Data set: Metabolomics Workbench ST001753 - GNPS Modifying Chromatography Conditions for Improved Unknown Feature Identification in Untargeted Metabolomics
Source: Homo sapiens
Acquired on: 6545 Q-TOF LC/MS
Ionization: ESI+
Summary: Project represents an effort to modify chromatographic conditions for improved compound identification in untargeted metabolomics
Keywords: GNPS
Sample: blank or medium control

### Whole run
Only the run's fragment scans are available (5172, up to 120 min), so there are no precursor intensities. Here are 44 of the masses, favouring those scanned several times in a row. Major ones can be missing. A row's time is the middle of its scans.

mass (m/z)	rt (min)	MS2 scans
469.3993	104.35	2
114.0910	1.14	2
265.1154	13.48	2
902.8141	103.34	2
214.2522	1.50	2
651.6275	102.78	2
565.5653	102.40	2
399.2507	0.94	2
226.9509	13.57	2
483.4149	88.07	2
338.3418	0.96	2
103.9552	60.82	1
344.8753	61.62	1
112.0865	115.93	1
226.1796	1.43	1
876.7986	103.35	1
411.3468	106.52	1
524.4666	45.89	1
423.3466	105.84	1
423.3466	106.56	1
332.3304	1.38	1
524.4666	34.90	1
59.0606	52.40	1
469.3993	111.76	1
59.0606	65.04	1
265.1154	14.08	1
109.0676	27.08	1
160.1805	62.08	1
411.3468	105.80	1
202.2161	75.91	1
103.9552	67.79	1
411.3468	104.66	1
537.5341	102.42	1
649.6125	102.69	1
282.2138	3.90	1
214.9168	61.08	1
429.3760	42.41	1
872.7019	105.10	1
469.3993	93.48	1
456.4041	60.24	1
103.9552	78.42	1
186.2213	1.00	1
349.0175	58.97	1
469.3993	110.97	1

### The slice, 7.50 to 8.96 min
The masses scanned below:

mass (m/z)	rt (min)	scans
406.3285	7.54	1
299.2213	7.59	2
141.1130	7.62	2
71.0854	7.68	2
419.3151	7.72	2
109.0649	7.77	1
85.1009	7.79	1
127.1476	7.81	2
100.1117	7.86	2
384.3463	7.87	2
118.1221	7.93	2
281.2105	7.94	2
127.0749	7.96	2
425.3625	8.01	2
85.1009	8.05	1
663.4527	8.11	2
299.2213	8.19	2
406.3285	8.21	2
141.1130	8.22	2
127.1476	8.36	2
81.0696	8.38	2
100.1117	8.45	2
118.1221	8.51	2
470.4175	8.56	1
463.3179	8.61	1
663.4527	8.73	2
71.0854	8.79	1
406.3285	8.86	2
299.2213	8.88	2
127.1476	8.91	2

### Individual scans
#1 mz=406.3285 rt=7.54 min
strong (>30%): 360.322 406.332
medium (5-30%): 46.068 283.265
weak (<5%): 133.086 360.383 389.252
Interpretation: Precursor loses CH2O2 to 360.322. Tentative formulas, best first: C20H44N3O5+ 0.20. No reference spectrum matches.

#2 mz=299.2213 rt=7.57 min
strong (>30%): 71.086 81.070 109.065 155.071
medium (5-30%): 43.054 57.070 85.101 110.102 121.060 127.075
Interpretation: Likely formula C17H30O4 ([M+H]+, ion C17H31O4+). Estimated probability 0.99.
Structure candidates for C17H30O4 [M+H]+, most likely first:
  2-(7-methyloctoxycarbonyl)cyclohexane-1-carboxylic acid, CC(C)CCCCCCOC(=O)C1CCCCC1C(=O)O (in silico) 7%
  Mono-isononyl-cyclohexane-1,2-dicarboxylate, CCCCC(C)CCCOC(=O)C1CCCCC1C(=O)O 5%
  something else 88%
Peaks:
  m/z 43.054 C3H7+
  m/z 57.070 C4H9+
  m/z 71.086 C5H11+
  m/z 81.070 C6H9+
  m/z 85.101 C6H13+
  m/z 109.065 C7H9O+ (C10H22O3 lost)
  m/z 127.075 C7H11O2+ (C10H20O2 lost)
  m/z 155.071 C8H11O3+ (C9H20O lost)

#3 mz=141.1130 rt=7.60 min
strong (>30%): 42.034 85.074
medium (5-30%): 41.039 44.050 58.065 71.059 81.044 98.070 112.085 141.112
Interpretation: Putatively Methenamine (C6H12N4, [M+H]+): C1N2CN3CN1CN(C2)C3.
Peaks:
  m/z 42.034 C2H4N+ (C4H9N3 lost)
  m/z 44.050 C2H6N+ (C4H7N3 lost)
  m/z 58.065 C3H8N+ (C3H5N3 lost)
  m/z 98.070 C4H8N3+ (C2H5N lost)
  m/z 141.112 C6H13N4+ precursor

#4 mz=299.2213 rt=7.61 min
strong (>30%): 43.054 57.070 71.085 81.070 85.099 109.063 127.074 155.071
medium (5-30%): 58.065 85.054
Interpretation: Ion formula probably C17H31O4+. This spectrum alone may not be enough to confirm it. Estimated probability 0.58.
Peaks:
  m/z 43.054 C3H7+
  m/z 57.070 C4H9+
  m/z 71.085 C5H11+
  m/z 81.070 C6H9+
  m/z 155.071 C8H11O3+ (C9H20O lost)

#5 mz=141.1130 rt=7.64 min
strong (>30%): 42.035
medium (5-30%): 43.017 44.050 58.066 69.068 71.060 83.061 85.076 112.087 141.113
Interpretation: Putatively Methenamine (C6H12N4, [M+H]+): C1N2CN3CN1CN(C2)C3.
Peaks:
  m/z 42.035 C2H4N+ (C4H9N3 lost)
  m/z 44.050 C2H6N+ (C4H7N3 lost)
  m/z 58.066 C3H8N+ (C3H5N3 lost)
  m/z 71.060 C3H7N2+ (C3H6N2 lost)
  m/z 83.061 C4H7N2+ (C2H6N2 lost)
  m/z 85.076 C4H9N2+ (C2H4N2 lost)
  m/z 112.087 C5H10N3+ (CH3N lost)
  m/z 141.113 C6H13N4+ precursor

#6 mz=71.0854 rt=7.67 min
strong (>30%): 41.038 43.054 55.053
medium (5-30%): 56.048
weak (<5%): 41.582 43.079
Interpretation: Ion formula C5H11+; adduct and structure open. This scan alone may not settle the call. Estimated probability 0.98.
Peaks:
  m/z 41.038 C3H5+ (C2H6 lost)
  m/z 43.054 C3H7+ (C2H4 lost)

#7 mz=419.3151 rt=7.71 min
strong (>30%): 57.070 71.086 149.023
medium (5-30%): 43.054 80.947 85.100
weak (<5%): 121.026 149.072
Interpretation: Putatively Diisononyl phthalate (C26H42O4, [M+H]+): C(CCCC(C)C)CCOC(=O)c1ccccc1C(=O)OCCCCCCC(C)C The spectrum does not separate it from Maxacalcitol (C=C1C(=CC=C2CCCC3(C)C2CCC3C(C)OCCC(C)(C)O)CC(O)CC1O).
Peaks:
  m/z 57.070 C4H9+
  m/z 71.086 C5H11+
  m/z 149.023 C8H5O3+

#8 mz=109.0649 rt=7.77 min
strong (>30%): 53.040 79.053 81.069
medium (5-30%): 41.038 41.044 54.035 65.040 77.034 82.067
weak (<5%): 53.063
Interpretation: Ion formula probably C7H9O+. This ion alone may not settle the call. Estimated probability 0.55.
Peaks:
  m/z 41.038 C3H5+ (C4H4O lost)
  m/z 53.040 C4H5+ (C3H4O lost)
  m/z 81.069 C6H9+ (CO lost)

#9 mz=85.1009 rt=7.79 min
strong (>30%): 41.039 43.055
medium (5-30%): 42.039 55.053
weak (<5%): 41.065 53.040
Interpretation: Ion formula C6H13+; adduct and structure open. Estimated probability 0.92.
Peaks:
  m/z 41.039 C3H5+ (C3H8 lost)
  m/z 43.055 C3H7+ (C3H6 lost)

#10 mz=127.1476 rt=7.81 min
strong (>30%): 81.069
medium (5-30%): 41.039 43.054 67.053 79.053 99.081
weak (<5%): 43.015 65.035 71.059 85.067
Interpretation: Ion formula probably C9H19+. This spectrum alone may not be enough to confirm it. Some main peaks are unassigned, so the spectrum may be mixed.

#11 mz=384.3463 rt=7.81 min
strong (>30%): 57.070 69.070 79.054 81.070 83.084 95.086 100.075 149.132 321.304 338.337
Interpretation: Likely formula C23H45NO3 ([M+H]+, ion C23H46NO3+). Estimated probability 0.95.
Structure candidates for C23H45NO3 [M+H]+, most likely first:
  23-amino-23-oxotricosanoic acid, NC(=O)CCCCCCCCCCCCCCCCCCCCCC(=O)O 19%
  something else 81%
Peaks:
  m/z 57.070 C4H9+
  m/z 69.070 C5H9+
  m/z 79.054 C6H7+
  m/z 81.070 C6H9+
  m/z 95.086 C7H11+
  m/z 100.075 C5H10NO+
  m/z 149.132 C11H17+

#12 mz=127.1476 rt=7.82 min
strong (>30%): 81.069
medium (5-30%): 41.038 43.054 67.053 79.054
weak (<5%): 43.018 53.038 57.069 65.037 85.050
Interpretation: Ion formula C9H19+; adduct and structure open. Some main peaks are unassigned, so the spectrum may be mixed.

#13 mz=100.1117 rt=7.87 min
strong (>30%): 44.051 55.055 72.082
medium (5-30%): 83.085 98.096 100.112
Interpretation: Likely formula C6H13N ([M+H]+, ion C6H14N+). Estimated probability 0.89.
Peaks:
  m/z 55.055 C4H7+ (C2H7N lost)
  m/z 72.082 C4H10N+ (C2H4 lost)
  m/z 83.085 C6H11+ (NH3 lost)
  m/z 100.112 C6H14N+ precursor

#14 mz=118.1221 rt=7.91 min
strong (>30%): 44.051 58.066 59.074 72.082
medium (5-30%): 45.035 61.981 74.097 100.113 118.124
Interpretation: Likely N,N-Diethylethanolamine, CCN(CC)CCO (C6H15NO, [M+H]+). Estimated probability 0.80.
Structure candidates for C6H15NO [M+H]+, most likely first:
  N,N-Diethylethanolamine, CCN(CC)CCO 80%
  something else 20%
Peaks:
  m/z 44.051 C2H6N+ (C4H10O lost)
  m/z 58.066 C3H8N+ (C3H8O lost)
  m/z 72.082 C4H10N+ (C2H6O lost)
  m/z 74.097 C4H12N+ (C2H4O lost)
  m/z 100.113 C6H14N+ (H2O lost)

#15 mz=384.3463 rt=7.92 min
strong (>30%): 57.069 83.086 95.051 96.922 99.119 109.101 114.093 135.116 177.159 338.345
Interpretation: Ion formula C23H46NO3+; adduct and structure open. This scan alone may not settle the call.

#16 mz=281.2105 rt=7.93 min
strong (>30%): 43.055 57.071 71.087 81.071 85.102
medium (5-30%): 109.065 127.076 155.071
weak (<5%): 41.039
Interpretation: Ion formula C17H29O3+; adduct and structure open. Estimated probability 0.99.
Peaks:
  m/z 43.055 C3H7+
  m/z 57.071 C4H9+
  m/z 71.087 C5H11+
  m/z 81.071 C6H9+
  m/z 85.102 C6H13+ (C11H16O3 lost)
  m/z 109.065 C7H9O+ (C10H20O2 lost)
  m/z 127.076 C7H11O2+ (C10H18O lost)
  m/z 155.071 C8H11O3+ (C9H18 lost)

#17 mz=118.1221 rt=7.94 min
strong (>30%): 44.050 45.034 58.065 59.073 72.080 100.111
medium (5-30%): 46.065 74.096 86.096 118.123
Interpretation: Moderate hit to N,N-Diethylethanolamine, CCN(CC)CCO; C6H15NO as [M+H]+. The formula is firmer than the structure.
Peaks:
  m/z 44.050 C2H6N+ (C4H10O lost)
  m/z 45.034 C2H5O+ (C4H11N lost)
  m/z 46.065 C2H8N+ (C4H8O lost)
  m/z 58.065 C3H8N+ (C3H8O lost)
  m/z 72.080 C4H10N+ (C2H6O lost)
  m/z 74.096 C4H12N+ (C2H4O lost)
  m/z 100.111 C6H14N+ (H2O lost)
  m/z 118.123 C6H16NO+ precursor

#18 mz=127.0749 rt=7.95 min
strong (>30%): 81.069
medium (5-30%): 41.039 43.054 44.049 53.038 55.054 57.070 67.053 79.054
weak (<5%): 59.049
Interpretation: Ion formula C7H11O2+; adduct and structure open. Estimated probability 1.00.
Peaks:
  m/z 41.039 C3H5+ (C4H6O2 lost)
  m/z 43.054 C3H7+ (C4H4O2 lost)
  m/z 53.038 C4H5+ (C3H6O2 lost)
  m/z 55.054 C4H7+ (C3H4O2 lost)
  m/z 57.070 C4H9+ (C3H2O2 lost)
  m/z 67.053 C5H7+ (C2H4O2 lost)
  m/z 79.054 C6H7+ (CH4O2 lost)
  m/z 81.069 C6H9+ (CH2O2 lost)

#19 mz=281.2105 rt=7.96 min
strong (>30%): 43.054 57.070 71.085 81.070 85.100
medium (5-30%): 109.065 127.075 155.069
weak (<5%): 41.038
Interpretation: Ion formula C17H29O3+; adduct and structure open. Estimated probability 0.99.
Peaks:
  m/z 43.054 C3H7+
  m/z 57.070 C4H9+
  m/z 71.085 C5H11+
  m/z 81.070 C6H9+
  m/z 85.100 C6H13+ (C11H16O3 lost)
  m/z 109.065 C7H9O+ (C10H20O2 lost)
  m/z 127.075 C7H11O2+ (C10H18O lost)

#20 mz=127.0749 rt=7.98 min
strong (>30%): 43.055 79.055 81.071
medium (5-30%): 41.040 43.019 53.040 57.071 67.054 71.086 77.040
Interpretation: Likely formula C7H10O2 ([M+H]+, ion C7H11O2+). Estimated probability 0.91.
Peaks:
  m/z 43.055 C3H7+ (C4H4O2 lost)
  m/z 53.040 C4H5+ (C3H6O2 lost)
  m/z 67.054 C5H7+ (C2H4O2 lost)
  m/z 71.086 C5H11+ (C2O2 lost)
  m/z 79.055 C6H7+ (CH4O2 lost)
  m/z 81.071 C6H9+ (CH2O2 lost)

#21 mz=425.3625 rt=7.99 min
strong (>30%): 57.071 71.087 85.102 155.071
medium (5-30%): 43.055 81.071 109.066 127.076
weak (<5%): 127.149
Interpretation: C26H48O4, seen as [M+H]+. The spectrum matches DINCH, CC(C)CCCCCCOC(=O)C1CCCCC1C(=O)OCCCCCCC(C)C (MSI level 2).
Peaks:
  m/z 57.071 C4H9+
  m/z 71.087 C5H11+
  m/z 81.071 C6H9+
  m/z 85.102 C6H13+
  m/z 109.066 C7H9O+
  m/z 127.076 C7H11O2+
  m/z 127.149 C9H19+
  m/z 155.071 C8H11O3+

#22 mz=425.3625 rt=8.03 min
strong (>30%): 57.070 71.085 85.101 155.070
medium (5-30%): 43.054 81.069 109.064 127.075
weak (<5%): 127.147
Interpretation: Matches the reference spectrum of DINCH. Formula C26H48O4, ion [M+H]+, structure CC(C)CCCCCCOC(=O)C1CCCCC1C(=O)OCCCCCCC(C)C.
Peaks:
  m/z 57.070 C4H9+
  m/z 71.085 C5H11+
  m/z 81.069 C6H9+
  m/z 85.101 C6H13+
  m/z 109.064 C7H9O+
  m/z 127.075 C7H11O2+
  m/z 127.147 C9H19+
  m/z 155.070 C8H11O3+

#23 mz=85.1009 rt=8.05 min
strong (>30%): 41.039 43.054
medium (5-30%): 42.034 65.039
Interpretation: Ion formula C6H13+; adduct and structure open. Estimated probability 0.92.
Peaks:
  m/z 41.039 C3H5+ (C3H8 lost)
  m/z 43.054 C3H7+ (C3H6 lost)

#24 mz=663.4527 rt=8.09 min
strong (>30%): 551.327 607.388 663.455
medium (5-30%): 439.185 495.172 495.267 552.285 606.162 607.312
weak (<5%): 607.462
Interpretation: Likely Tris(2,4-di-tert-butylphenyl)phosphate, CC(C)(C)c1ccc(OP(=O)(Oc2ccc(C(C)(C)C)cc2C(C)(C)C)Oc2ccc(C(C)(C)C)cc2C(C)(C)C)c(C(C)(C)C)c1 (C42H63O4P, [M+H]+). Estimated probability 0.75.
Structure candidates for C42H63O4P [M+H]+, most likely first:
  Tris(2,4-di-tert-butylphenyl)phosphate, CC(C)(C)c1ccc(OP(=O)(Oc2ccc(C(C)(C)C)cc2C(C)(C)C)Oc2ccc(C(C)(C)C)cc2C(C)(C)C)c(C(C)(C)C)c1 75%
  something else 25%
Peaks:
  m/z 495.267 C30H40O4P+ (C12H24 lost)
  m/z 551.327 C34H48O4P+ (C8H16 lost)
  m/z 607.388 C38H56O4P+ (C4H8 lost)
  m/z 663.455 C42H64O4P+ precursor

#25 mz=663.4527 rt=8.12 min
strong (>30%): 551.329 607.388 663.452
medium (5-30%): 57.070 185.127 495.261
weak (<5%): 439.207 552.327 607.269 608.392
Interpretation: Likely Tris(2,4-di-tert-butylphenyl)phosphate, CC(C)(C)c1ccc(OP(=O)(Oc2ccc(C(C)(C)C)cc2C(C)(C)C)Oc2ccc(C(C)(C)C)cc2C(C)(C)C)c(C(C)(C)C)c1 (C42H63O4P, [M+H]+). This scan alone may not settle the call. Estimated probability 0.73.
Structure candidates for C42H63O4P [M+H]+, most likely first:
  Tris(2,4-di-tert-butylphenyl)phosphate, CC(C)(C)c1ccc(OP(=O)(Oc2ccc(C(C)(C)C)cc2C(C)(C)C)Oc2ccc(C(C)(C)C)cc2C(C)(C)C)c(C(C)(C)C)c1 73%
  something else 27%
Peaks:
  m/z 57.070 C4H9+
  m/z 551.329 C34H48O4P+ (C8H16 lost)
  m/z 607.388 C38H56O4P+ (C4H8 lost)
  m/z 663.452 C42H64O4P+ precursor

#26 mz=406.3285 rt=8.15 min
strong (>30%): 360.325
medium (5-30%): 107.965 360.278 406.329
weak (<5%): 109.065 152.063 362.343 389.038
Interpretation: Precursor loses CH2O2 to 360.325. Tentative formulas, best first: C25H44NO3+ 0.55. The first would be C25H43NO3 as [M+H]+. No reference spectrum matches.

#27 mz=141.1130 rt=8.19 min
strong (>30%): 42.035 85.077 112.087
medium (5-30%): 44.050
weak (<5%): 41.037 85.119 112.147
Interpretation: Likely Methenamine, C1N2CN3CN1CN(C2)C3 (C6H12N4, [M+H]+). Estimated probability 0.90. Class: Diazinanes.
Structure candidates for C6H12N4 [M+H]+, most likely first:
  Methenamine, C1N2CN3CN1CN(C2)C3 90%
  something else 10%
Peaks:
  m/z 42.035 C2H4N+ (C4H9N3 lost)
  m/z 44.050 C2H6N+ (C4H7N3 lost)
  m/z 85.077 C4H9N2+ (C2H4N2 lost)
  m/z 112.087 C5H10N3+ (CH3N lost)

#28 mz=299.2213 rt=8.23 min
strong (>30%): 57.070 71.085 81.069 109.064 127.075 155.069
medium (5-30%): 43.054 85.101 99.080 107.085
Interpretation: Likely formula C17H30O4 ([M+H]+, ion C17H31O4+). Estimated probability 0.98.
Structure candidates for C17H30O4 [M+H]+, most likely first:
  2-(7-methyloctoxycarbonyl)cyclohexane-1-carboxylic acid, CC(C)CCCCCCOC(=O)C1CCCCC1C(=O)O (in silico) 7%
  Mono-isononyl-cyclohexane-1,2-dicarboxylate, CCCCC(C)CCCOC(=O)C1CCCCC1C(=O)O 5%
  something else 88%
Peaks:
  m/z 43.054 C3H7+
  m/z 57.070 C4H9+
  m/z 71.085 C5H11+
  m/z 85.101 C6H13+
  m/z 99.080 C6H11O+
  m/z 107.085 C8H11+ (C9H20O4 lost)
  m/z 109.064 C7H9O+ (C10H22O3 lost)
  m/z 127.075 C7H11O2+ (C10H20O2 lost)

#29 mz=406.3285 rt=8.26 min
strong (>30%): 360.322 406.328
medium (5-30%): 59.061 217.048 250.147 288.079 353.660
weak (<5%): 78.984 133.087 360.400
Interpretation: Precursor loses CH2O2 to 360.322. Low-mass fragments fit 59.061 C2H7N2+. Tentative formulas, best first: C20H44N3O5+ 0.14. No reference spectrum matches.

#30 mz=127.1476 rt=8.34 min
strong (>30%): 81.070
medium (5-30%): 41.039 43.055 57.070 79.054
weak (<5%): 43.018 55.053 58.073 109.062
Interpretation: Ion formula C9H19+; adduct and structure open. Some main peaks are unassigned, so the spectrum may be mixed.

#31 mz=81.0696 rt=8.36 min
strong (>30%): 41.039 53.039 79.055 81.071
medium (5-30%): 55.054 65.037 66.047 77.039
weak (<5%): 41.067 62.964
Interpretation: Ion formula probably C6H9+. Estimated probability 0.73.
Peaks:
  m/z 41.039 C3H5+ (C3H4 lost)
  m/z 53.039 C4H5+ (C2H4 lost)
  m/z 55.054 C4H7+ (C2H2 lost)
  m/z 81.071 C6H9+ precursor

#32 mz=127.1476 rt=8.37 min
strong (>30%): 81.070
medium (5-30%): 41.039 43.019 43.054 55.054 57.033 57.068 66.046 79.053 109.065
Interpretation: Ion formula C9H19+; adduct and structure open. Some main peaks are unassigned, so the spectrum may be mixed.

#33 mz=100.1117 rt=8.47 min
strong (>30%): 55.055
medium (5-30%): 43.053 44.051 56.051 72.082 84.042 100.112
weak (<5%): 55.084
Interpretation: Ion formula C6H14N+; adduct and structure open. This scan alone may not settle the call. Estimated probability 0.98.
Peaks:
  m/z 55.055 C4H7+ (C2H7N lost)
  m/z 56.051 C3H6N+ (C3H8 lost)
  m/z 100.112 C6H14N+ precursor

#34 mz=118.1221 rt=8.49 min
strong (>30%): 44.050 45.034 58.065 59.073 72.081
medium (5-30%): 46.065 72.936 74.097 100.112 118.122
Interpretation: Likely N,N-Diethylethanolamine, CCN(CC)CCO (C6H15NO, [M+H]+). Estimated probability 0.80.
Structure candidates for C6H15NO [M+H]+, most likely first:
  N,N-Diethylethanolamine, CCN(CC)CCO 80%
  something else 20%
Peaks:
  m/z 44.050 C2H6N+ (C4H10O lost)
  m/z 45.034 C2H5O+ (C4H11N lost)
  m/z 46.065 C2H8N+ (C4H8O lost)
  m/z 58.065 C3H8N+ (C3H8O lost)
  m/z 72.081 C4H10N+ (C2H6O lost)
  m/z 74.097 C4H12N+ (C2H4O lost)
  m/z 100.112 C6H14N+ (H2O lost)
  m/z 118.122 C6H16NO+ precursor

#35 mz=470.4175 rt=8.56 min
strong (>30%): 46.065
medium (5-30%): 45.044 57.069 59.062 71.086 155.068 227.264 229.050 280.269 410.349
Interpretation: Low-mass fragments fit 71.086 C5H11+, 57.069 C4H9+, 46.065 C2H8N+. Tentative formulas, best first: C28H56NO4+ 0.41. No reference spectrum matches.

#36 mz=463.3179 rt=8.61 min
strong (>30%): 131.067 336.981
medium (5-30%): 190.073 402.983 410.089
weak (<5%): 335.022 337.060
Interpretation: Ion formula C26H48KO4+; adduct and structure open. This ion alone may not settle the call. Some main peaks are unassigned, so the spectrum may be mixed.

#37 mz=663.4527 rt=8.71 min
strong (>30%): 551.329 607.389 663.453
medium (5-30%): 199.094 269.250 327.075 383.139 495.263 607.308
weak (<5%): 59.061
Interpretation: [M+H]+ of C42H63O4P; a weak lead is Tris(2,4-di-tert-butylphenyl)phosphate, CC(C)(C)c1ccc(OP(=O)(Oc2ccc(C(C)(C)C)cc2C(C)(C)C)Oc2ccc(C(C)(C)C)cc2C(C)(C)C)c(C(C)(C)C)c1 or something close to it. Estimated probability 0.66.
Structure candidates for C42H63O4P [M+H]+, most likely first:
  Tris(2,4-di-tert-butylphenyl)phosphate, CC(C)(C)c1ccc(OP(=O)(Oc2ccc(C(C)(C)C)cc2C(C)(C)C)Oc2ccc(C(C)(C)C)cc2C(C)(C)C)c(C(C)(C)C)c1 43%
  something else 57%
Peaks:
  m/z 383.139 C22H24O4P+
  m/z 495.263 C30H40O4P+ (C12H24 lost)
  m/z 551.329 C34H48O4P+ (C8H16 lost)
  m/z 607.389 C38H56O4P+ (C4H8 lost)
  m/z 663.453 C42H64O4P+ precursor

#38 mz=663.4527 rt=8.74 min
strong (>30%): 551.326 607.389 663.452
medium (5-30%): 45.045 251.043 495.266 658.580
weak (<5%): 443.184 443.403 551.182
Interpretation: Likely Tris(2,4-di-tert-butylphenyl)phosphate, CC(C)(C)c1ccc(OP(=O)(Oc2ccc(C(C)(C)C)cc2C(C)(C)C)Oc2ccc(C(C)(C)C)cc2C(C)(C)C)c(C(C)(C)C)c1 (C42H63O4P, [M+H]+). Estimated probability 0.75.
Structure candidates for C42H63O4P [M+H]+, most likely first:
  Tris(2,4-di-tert-butylphenyl)phosphate, CC(C)(C)c1ccc(OP(=O)(Oc2ccc(C(C)(C)C)cc2C(C)(C)C)Oc2ccc(C(C)(C)C)cc2C(C)(C)C)c(C(C)(C)C)c1 75%
  something else 25%
Peaks:
  m/z 495.266 C30H40O4P+ (C12H24 lost)
  m/z 551.326 C34H48O4P+ (C8H16 lost)
  m/z 607.389 C38H56O4P+ (C4H8 lost)
  m/z 663.452 C42H64O4P+ precursor

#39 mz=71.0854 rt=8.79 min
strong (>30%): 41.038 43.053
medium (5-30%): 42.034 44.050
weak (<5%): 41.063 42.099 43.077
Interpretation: Ion formula probably C5H11+. May be an in-source fragment. Estimated probability 0.79.
Peaks:
  m/z 41.038 C3H5+ (C2H6 lost)

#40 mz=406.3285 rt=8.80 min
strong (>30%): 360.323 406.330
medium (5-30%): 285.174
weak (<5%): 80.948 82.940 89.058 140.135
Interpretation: Ion formula probably C23H45NNaO3+. This ion alone may not settle the call. Estimated probability 0.85.
Peaks:
  m/z 360.323 C22H43NNaO+ (CH2O2 lost)
  m/z 406.330 C23H45NNaO3+ precursor

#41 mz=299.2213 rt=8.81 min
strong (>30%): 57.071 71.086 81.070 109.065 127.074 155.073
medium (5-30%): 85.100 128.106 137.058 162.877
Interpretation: Low-mass fragments fit 109.065 C7H9O+, 85.100 C6H13+, 81.070 C6H9+, 71.086 C5H11+, 57.071 C4H9+. Formula: undetermined. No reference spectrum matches.

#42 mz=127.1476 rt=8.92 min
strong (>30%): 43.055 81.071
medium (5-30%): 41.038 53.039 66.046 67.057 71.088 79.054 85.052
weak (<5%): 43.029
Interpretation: Ion formula C9H19+; adduct and structure open. Some main peaks are unassigned, so the spectrum may be mixed.

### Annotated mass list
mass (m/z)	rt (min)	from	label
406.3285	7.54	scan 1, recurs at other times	no label (perhaps background, or a peak's tail)
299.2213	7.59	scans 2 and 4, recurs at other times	probably C17H30O4 [M+H]+ (perhaps background, or a peak's tail)
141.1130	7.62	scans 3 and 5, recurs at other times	putatively Methenamine, C6H12N4 [M+H]+, usually a lab contaminant (perhaps background, or a peak's tail)
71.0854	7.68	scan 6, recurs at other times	probably C5H11+ (perhaps background, or a peak's tail)
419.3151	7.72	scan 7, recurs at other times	putatively Diisononyl phthalate or an isomer, C26H42O4 [M+H]+, usually a lab contaminant (perhaps background, or a peak's tail)
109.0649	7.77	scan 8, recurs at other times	tentatively C7H9O+ (perhaps background, or a peak's tail)
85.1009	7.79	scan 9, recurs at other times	C6H13+ (perhaps background, or a peak's tail)
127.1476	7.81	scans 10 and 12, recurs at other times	tentatively C9H19+ (the spectrum may be mixed) (perhaps background, or a peak's tail)
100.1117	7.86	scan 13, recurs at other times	probably C6H13N [M+H]+ (perhaps background, or a peak's tail)
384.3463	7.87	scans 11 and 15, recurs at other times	probably C23H45NO3 [M+H]+ (perhaps background, or a peak's tail)
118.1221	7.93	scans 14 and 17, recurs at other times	likely N,N-Diethylethanolamine, C6H15NO [M+H]+, usually a lab contaminant (perhaps background, or a peak's tail)
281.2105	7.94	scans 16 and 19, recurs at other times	C17H29O3+ (perhaps background, or a peak's tail)
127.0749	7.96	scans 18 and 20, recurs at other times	probably C7H10O2 [M+H]+ (perhaps background, or a peak's tail)
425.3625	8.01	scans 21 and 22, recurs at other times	putatively DINCH, C26H48O4 [M+H]+, usually a lab contaminant (perhaps background, or a peak's tail)
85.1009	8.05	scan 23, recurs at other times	C6H13+ (perhaps background, or a peak's tail)
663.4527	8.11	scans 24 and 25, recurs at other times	likely Tris(2,4-di-tert-butylphenyl)phosphate, C42H63O4P [M+H]+, usually a lab contaminant (perhaps background, or a peak's tail)
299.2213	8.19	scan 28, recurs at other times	probably C17H30O4 [M+H]+ (perhaps background, or a peak's tail)
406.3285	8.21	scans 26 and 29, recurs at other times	no label (perhaps background, or a peak's tail)
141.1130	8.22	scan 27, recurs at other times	likely Methenamine, C6H12N4 [M+H]+, usually a lab contaminant (perhaps background, or a peak's tail)
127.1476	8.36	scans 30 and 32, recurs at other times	probably C9H19+ (the spectrum may be mixed) (perhaps background, or a peak's tail)
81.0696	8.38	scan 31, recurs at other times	tentatively C6H9+ (perhaps background, or a peak's tail)
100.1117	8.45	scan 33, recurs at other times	probably C6H14N+ (perhaps background, or a peak's tail)
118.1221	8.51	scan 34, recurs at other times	likely N,N-Diethylethanolamine, C6H15NO [M+H]+, usually a lab contaminant (perhaps background, or a peak's tail)
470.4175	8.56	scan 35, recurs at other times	no label (perhaps background, or a peak's tail)
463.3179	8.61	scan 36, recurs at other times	probably C26H48KO4+ (the spectrum may be mixed) (perhaps background, or a peak's tail)
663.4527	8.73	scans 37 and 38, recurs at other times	likely Tris(2,4-di-tert-butylphenyl)phosphate, C42H63O4P [M+H]+, usually a lab contaminant (perhaps background, or a peak's tail)
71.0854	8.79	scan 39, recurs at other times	tentatively C5H11+ (perhaps background, or a peak's tail)
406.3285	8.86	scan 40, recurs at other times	tentatively C23H45NNaO3+ (perhaps background, or a peak's tail)
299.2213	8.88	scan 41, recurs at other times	no label (perhaps background, or a peak's tail)
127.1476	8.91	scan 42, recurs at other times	probably C9H19+ (the spectrum may be mixed) (perhaps background, or a peak's tail)